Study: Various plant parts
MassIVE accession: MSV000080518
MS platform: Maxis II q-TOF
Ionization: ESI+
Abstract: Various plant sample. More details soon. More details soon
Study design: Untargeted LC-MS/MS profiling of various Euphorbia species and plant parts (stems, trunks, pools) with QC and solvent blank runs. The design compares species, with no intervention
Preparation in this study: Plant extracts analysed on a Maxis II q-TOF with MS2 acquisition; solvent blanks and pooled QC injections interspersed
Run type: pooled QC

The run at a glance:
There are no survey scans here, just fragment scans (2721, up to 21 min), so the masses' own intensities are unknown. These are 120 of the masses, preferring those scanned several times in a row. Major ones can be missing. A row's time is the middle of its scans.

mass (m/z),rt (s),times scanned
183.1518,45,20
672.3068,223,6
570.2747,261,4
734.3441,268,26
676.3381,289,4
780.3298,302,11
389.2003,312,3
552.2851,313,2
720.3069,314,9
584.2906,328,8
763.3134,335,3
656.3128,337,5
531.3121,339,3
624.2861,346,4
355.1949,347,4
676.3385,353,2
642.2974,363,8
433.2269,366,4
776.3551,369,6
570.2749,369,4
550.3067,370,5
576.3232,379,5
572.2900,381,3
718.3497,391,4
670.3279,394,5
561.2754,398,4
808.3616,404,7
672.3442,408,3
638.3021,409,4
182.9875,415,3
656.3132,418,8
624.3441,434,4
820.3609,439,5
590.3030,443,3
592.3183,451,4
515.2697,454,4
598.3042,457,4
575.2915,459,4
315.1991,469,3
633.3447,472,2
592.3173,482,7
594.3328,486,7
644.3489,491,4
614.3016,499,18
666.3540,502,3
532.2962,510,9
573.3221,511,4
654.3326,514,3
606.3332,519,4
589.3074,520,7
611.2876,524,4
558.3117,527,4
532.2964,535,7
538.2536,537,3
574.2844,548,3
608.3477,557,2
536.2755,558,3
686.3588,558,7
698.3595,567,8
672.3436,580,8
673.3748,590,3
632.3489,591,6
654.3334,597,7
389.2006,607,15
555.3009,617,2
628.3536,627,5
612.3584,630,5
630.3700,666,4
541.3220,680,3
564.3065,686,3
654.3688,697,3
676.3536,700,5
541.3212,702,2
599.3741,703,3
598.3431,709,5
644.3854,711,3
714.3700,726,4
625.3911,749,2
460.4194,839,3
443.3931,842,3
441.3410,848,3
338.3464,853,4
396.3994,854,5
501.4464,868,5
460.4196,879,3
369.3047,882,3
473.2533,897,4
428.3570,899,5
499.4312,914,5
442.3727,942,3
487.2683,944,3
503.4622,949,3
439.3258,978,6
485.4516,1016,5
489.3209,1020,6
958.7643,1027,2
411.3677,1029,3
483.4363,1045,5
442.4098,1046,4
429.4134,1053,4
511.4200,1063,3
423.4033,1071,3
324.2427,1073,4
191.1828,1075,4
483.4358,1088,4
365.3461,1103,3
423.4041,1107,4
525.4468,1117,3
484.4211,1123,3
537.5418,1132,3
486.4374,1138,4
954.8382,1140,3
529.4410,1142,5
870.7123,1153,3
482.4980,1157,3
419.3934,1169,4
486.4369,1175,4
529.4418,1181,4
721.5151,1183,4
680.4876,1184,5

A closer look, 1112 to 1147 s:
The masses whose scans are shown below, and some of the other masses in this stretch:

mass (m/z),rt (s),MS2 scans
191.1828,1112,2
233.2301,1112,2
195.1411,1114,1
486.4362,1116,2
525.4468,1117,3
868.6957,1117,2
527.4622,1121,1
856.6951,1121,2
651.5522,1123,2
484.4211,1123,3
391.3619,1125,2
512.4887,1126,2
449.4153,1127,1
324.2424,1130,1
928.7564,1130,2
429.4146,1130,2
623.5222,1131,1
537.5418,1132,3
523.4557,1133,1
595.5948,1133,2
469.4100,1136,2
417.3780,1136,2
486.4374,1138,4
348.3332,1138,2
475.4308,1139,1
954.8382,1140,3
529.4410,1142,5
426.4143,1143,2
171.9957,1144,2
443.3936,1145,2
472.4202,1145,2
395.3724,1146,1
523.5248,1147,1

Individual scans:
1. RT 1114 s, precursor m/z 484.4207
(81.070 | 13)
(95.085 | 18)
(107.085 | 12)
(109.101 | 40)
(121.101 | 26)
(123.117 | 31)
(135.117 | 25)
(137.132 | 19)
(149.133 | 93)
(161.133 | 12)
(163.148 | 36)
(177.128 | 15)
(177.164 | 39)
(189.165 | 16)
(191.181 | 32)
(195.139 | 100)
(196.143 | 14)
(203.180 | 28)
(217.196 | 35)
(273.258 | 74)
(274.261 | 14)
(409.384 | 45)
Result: Tentative composition C32H54NO2+. (p = 0.74).
Annotated peaks: 409.384 = C30H49+; 273.258 = C20H33+; 217.196 = C16H25+; 203.180 = C15H23+; 195.139 = C12H19O2+; 191.181 = C14H23+; 189.165 = C14H21+; 177.164 = C13H21+; 177.128 = C12H17O+; 163.148 = C12H19+; 161.133 = C12H17+; 149.133 = C11H17+; 137.132 = C10H17+; 135.117 = C10H15+; 123.117 = C9H15+; 121.101 = C9H13+; 109.101 = C8H13+; 107.085 = C8H11+; 95.085 = C7H11+; 81.070 = C6H9+

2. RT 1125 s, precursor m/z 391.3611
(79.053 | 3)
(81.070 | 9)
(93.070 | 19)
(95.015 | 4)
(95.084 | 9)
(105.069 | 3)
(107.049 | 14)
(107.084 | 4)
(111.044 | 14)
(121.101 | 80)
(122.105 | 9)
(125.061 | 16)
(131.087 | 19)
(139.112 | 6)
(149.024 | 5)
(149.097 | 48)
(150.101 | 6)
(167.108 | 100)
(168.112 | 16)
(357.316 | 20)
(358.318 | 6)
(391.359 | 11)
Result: Small ions: 81.070 C6H9+. Tentative formulas, best first: C26H47O2+ 0.32.

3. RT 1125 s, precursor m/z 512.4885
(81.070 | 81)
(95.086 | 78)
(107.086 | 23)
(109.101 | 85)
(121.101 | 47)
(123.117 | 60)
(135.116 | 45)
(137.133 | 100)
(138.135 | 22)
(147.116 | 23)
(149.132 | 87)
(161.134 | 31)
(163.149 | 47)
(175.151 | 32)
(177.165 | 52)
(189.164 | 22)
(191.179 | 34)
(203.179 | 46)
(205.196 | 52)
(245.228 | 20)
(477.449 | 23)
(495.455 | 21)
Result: Likely formula C35H58O ([M+NH4]+, ion C35H62NO+). (p = 0.81).
Annotated peaks: 495.455 = C35H59O+; 477.449 = C35H57+; 245.228 = C18H29+; 205.196 = C15H25+; 203.179 = C15H23+; 191.179 = C14H23+; 189.164 = C14H21+; 177.165 = C13H21+; 163.149 = C12H19+; 149.132 = C11H17+; 147.116 = C11H15+; 137.133 = C10H17+; 135.116 = C10H15+; 123.117 = C9H15+; 121.101 = C9H13+; 109.101 = C8H13+; 107.086 = C8H11+; 95.086 = C7H11+; 81.070 = C6H9+

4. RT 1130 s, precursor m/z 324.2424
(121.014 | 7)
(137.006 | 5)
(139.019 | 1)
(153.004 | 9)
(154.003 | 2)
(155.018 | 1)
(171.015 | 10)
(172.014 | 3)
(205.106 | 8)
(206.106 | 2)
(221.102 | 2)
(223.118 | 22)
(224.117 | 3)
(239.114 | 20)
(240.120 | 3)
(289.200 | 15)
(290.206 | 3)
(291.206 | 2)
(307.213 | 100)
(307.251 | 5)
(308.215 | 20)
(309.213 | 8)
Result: Precursor loses NH3 to 307.213. Tentative formulas, best first: C21H30N3+ 0.62. The first would be C21H29N3 as [M+H]+.

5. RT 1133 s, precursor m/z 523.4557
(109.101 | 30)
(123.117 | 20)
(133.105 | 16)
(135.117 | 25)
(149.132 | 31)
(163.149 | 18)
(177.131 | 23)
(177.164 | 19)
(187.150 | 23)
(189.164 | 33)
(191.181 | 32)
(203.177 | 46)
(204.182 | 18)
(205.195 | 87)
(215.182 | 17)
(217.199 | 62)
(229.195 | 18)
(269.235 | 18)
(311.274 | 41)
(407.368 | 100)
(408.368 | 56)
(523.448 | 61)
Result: Likely formula C36H58O2 ([M+H]+, ion C36H59O2+). (p = 0.70). Likely class: Prenol lipids.
Annotated peaks: 523.448 = C36H59O2+ precursor; 407.368 = C30H47+; 311.274 = C23H35+; 229.195 = C17H25+; 205.195 = C15H25+; 203.177 = C15H23+; 191.181 = C14H23+; 189.164 = C14H21+; 177.164 = C13H21+; 163.149 = C12H19+; 149.132 = C11H17+; 135.117 = C10H15+; 123.117 = C9H15+; 109.101 = C8H13+

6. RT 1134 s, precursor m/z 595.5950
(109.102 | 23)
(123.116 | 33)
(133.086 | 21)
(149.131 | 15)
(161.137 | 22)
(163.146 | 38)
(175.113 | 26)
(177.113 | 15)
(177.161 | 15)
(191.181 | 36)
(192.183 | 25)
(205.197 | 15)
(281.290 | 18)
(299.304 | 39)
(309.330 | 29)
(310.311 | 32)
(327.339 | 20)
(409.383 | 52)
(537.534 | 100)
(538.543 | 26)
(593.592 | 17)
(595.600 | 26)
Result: Small ions: 109.102 C8H13+.

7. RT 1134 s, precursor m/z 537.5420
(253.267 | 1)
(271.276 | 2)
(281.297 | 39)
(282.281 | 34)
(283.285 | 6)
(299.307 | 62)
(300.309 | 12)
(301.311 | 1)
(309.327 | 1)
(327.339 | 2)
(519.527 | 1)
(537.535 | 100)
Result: Tentatively N-[2-(hexadecanoylamino)ethyl]hexadecanamide, CCCCCCCCCCCCCCCC(=O)NCCNC(=O)CCCCCCCCCCCCCCC or a related isomer (C34H68N2O2, [M+H]+). (p = 0.57). Likely class: Fatty Acyls. A better scan would help confirm this.
Annotated peaks: 537.535 = C34H69N2O2+ precursor; 299.307 = C18H39N2O+; 282.281 = C18H36NO+; 281.297 = C18H37N2+

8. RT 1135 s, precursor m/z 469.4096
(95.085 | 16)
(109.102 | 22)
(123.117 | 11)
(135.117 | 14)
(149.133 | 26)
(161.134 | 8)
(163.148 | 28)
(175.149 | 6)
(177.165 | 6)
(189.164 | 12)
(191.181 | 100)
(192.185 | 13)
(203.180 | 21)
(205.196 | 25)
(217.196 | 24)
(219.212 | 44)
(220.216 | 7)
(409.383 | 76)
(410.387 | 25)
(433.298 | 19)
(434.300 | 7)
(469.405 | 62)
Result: Tentative composition C32H53O2+. A better scan would help confirm this. (p = 0.87).
Annotated peaks: 469.405 = C32H53O2+ precursor; 409.383 = C30H49+; 219.212 = C16H27+; 217.196 = C16H25+; 205.196 = C15H25+; 203.180 = C15H23+; 191.181 = C14H23+; 189.164 = C14H21+; 177.165 = C13H21+; 175.149 = C13H19+; 163.148 = C12H19+; 161.134 = C12H17+; 149.133 = C11H17+; 135.117 = C10H15+; 123.117 = C9H15+; 109.102 = C8H13+; 95.085 = C7H11+
Chance of each structure for C32H52O2 [M+H]+: beta-amyrin acetate, CC(=O)OC1CCC2(C)C(CCC3(C)C2CC=C2C4CC(C)(C)CCC4(C)CCC23C)C1(C)C 6%; CC(=O)OC1CCC2(C)C(CCC3(C)C2CC=C2C4C(C)C(C)CCC4(C)CCC23C)C1(C)C 5%; none of these 89%

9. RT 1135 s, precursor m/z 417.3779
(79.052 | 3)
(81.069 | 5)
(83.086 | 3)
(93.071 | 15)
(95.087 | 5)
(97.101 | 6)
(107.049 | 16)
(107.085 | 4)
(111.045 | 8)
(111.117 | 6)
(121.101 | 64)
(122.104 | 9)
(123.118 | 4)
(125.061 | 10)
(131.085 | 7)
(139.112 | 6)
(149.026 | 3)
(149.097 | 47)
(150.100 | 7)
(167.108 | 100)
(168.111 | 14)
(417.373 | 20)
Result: Tentative composition C28H49O2+. (p = 0.53).
Annotated peaks: 417.373 = C28H49O2+ precursor; 167.108 = C10H15O2+; 149.097 = C10H13O+; 139.112 = C9H15O+; 131.085 = C10H11+; 125.061 = C7H9O2+; 123.118 = C9H15+; 121.101 = C9H13+; 111.117 = C8H15+; 111.045 = C6H7O2+; 107.049 = C7H7O+; 97.101 = C7H13+; 95.087 = C7H11+; 93.071 = C7H9+; 81.069 = C6H9+

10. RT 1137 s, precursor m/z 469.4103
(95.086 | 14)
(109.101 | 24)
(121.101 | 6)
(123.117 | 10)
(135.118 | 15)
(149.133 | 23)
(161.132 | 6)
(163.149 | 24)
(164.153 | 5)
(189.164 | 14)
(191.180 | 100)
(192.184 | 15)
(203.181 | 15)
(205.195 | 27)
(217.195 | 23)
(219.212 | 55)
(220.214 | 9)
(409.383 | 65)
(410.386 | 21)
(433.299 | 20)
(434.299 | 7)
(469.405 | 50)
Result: Small ions: 163.149 C12H19+, 149.133 C11H17+, 135.118 C10H15+, 95.086 C7H11+. Tentative formulas, best first: C31H53N2O+ 0.08.

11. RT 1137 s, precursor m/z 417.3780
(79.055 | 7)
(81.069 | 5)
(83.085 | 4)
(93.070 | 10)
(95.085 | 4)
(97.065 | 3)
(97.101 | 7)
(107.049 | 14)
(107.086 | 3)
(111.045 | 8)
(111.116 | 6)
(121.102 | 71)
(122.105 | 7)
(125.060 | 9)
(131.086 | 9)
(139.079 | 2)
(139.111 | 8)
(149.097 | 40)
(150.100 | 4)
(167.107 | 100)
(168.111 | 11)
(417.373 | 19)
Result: Tentative composition C28H49O2+. (p = 0.53).
Annotated peaks: 417.373 = C28H49O2+ precursor; 167.107 = C10H15O2+; 149.097 = C10H13O+; 139.111 = C9H15O+; 131.086 = C10H11+; 125.060 = C7H9O2+; 121.102 = C9H13+; 111.116 = C8H15+; 111.045 = C6H7O2+; 107.049 = C7H7O+; 97.101 = C7H13+; 95.085 = C7H11+; 93.070 = C7H9+; 83.085 = C6H11+; 81.069 = C6H9+; 79.055 = C6H7+

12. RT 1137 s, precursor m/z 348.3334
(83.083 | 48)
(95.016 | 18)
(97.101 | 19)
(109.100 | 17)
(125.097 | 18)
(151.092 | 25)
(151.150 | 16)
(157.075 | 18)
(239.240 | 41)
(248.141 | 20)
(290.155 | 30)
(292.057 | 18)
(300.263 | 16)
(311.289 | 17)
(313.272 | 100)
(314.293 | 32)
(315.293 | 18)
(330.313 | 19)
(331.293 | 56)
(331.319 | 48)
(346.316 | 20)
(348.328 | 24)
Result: Small ions: 97.101 C7H13+.

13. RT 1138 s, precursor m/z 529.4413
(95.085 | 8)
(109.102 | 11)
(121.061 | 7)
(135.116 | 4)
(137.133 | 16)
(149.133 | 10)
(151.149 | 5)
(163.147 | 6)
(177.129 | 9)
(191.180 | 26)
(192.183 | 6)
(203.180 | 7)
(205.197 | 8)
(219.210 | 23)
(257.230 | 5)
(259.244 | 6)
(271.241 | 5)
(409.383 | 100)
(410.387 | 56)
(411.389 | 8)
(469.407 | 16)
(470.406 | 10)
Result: Small ions: 149.133 C11H17+, 137.133 C10H17+, 109.102 C8H13+.

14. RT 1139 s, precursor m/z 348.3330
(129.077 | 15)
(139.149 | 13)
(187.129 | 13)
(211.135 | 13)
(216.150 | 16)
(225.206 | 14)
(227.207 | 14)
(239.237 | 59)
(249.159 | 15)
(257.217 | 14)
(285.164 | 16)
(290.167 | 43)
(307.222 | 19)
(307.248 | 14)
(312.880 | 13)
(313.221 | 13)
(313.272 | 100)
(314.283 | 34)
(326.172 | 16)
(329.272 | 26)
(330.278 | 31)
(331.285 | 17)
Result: Small ions: 139.149 C10H19+.

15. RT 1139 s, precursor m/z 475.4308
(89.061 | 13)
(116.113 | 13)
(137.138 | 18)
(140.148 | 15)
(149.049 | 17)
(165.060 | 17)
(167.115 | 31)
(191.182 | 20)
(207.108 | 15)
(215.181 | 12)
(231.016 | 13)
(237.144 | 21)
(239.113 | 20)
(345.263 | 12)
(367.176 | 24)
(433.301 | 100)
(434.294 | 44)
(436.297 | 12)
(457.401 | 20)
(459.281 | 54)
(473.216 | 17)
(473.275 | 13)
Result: Small ions: 89.061 C4H9O2+.

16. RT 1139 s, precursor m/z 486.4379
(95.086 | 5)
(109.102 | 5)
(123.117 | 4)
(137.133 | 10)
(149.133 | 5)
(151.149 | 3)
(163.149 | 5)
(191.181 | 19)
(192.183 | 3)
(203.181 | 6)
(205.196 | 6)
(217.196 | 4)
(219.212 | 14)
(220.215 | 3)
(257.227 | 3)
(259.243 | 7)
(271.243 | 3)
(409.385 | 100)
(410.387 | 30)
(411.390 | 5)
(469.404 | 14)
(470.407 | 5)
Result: Small ions: 137.133 C10H17+, 109.102 C8H13+.

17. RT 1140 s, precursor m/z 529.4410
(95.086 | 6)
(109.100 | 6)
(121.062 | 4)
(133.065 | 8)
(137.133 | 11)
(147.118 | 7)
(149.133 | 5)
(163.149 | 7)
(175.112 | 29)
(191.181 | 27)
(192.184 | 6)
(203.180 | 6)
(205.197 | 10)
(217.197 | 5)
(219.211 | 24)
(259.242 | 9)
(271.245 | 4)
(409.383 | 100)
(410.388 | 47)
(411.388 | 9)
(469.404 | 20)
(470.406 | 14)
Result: Small ions: 163.149 C12H19+, 137.133 C10H17+, 95.086 C7H11+.

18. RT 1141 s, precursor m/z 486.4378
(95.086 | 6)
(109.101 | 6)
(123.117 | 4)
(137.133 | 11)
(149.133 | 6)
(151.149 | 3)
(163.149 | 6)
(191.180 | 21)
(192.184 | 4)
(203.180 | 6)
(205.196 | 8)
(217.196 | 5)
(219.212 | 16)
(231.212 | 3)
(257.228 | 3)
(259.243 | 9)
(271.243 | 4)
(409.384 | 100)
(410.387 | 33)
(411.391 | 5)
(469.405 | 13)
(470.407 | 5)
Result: Small ions: 163.149 C12H19+, 149.133 C11H17+, 137.133 C10H17+.

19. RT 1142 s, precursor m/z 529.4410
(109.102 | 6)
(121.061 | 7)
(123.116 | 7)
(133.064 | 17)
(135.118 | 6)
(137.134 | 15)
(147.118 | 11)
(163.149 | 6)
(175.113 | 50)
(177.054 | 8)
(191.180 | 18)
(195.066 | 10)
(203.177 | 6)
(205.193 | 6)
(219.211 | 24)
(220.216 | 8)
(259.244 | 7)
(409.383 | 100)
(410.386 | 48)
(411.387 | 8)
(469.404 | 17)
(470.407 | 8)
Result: Small ions: 163.149 C12H19+, 137.134 C10H17+, 135.118 C10H15+, 109.102 C8H13+.

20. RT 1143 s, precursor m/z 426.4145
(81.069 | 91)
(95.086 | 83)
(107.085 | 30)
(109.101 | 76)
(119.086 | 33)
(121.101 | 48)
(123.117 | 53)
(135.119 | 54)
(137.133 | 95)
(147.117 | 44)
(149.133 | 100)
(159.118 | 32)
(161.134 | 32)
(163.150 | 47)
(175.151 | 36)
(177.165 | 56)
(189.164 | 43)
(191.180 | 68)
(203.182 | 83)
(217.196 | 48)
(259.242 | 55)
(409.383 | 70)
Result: Ion formula C30H52N+; adduct and structure open. A better scan would help confirm this. (p = 0.93).
Annotated peaks: 409.383 = C30H49+; 259.242 = C19H31+; 217.196 = C16H25+; 191.180 = C14H23+; 189.164 = C14H21+; 177.165 = C13H21+; 161.134 = C12H17+; 149.133 = C11H17+; 147.117 = C11H15+; 137.133 = C10H17+; 123.117 = C9H15+; 121.101 = C9H13+; 119.086 = C9H11+; 109.101 = C8H13+; 107.085 = C8H11+; 95.086 = C7H11+; 81.069 = C6H9+

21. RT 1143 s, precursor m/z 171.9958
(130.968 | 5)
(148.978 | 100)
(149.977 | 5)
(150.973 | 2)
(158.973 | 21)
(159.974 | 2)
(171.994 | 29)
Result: Reads as inorganic or metal-containing ion. (p = 0.80)

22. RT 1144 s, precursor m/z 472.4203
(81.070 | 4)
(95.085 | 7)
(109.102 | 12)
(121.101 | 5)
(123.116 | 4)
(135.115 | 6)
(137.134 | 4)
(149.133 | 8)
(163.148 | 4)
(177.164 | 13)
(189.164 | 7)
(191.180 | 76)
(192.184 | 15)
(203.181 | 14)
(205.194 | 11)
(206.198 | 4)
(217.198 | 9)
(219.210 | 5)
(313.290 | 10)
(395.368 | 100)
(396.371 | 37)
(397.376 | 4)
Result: Likely formula C31H50O2 ([M+NH4]+, ion C31H54NO2+). A better scan would help confirm this. (p = 0.88).
Annotated peaks: 395.368 = C29H47+; 313.290 = C23H37+; 219.210 = C16H27+; 205.194 = C15H25+; 191.180 = C14H23+; 189.164 = C14H21+; 177.164 = C13H21+; 163.148 = C12H19+; 149.133 = C11H17+; 135.115 = C10H15+; 121.101 = C9H13+; 109.102 = C8H13+; 95.085 = C7H11+

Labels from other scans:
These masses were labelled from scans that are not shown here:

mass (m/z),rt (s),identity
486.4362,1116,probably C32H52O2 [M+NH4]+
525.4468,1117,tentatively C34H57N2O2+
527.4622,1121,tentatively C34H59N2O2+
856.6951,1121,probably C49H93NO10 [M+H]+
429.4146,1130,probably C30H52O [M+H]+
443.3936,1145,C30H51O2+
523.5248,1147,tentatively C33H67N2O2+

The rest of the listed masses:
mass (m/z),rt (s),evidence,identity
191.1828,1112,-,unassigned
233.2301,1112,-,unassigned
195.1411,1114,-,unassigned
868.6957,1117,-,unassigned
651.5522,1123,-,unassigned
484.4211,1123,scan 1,tentatively C32H54NO2+
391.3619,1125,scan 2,unassigned
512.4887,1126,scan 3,probably C35H58O [M+NH4]+
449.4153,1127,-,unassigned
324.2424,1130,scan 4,unassigned
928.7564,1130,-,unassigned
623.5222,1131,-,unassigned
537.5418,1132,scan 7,"tentatively N-[2-(hexadecanoylamino)ethyl]hexadecanamide or an isomer, C34H68N2O2 [M+H]+, usually a lab contaminant"
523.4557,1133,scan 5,probably C36H58O2 [M+H]+
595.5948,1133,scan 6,unassigned
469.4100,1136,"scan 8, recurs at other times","tentatively C32H53O2+ (perhaps background, or a peak's tail)"
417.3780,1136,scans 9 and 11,tentatively C28H49O2+
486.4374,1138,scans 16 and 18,unassigned
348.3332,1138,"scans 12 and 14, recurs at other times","unassigned (perhaps background, or a peak's tail)"
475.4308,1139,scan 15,unassigned
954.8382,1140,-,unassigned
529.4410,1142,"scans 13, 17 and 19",unassigned
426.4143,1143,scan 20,probably C30H52N+
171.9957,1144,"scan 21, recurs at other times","probably an inorganic or metal-containing ion (perhaps background, or a peak's tail)"
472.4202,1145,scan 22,probably C31H50O2 [M+NH4]+
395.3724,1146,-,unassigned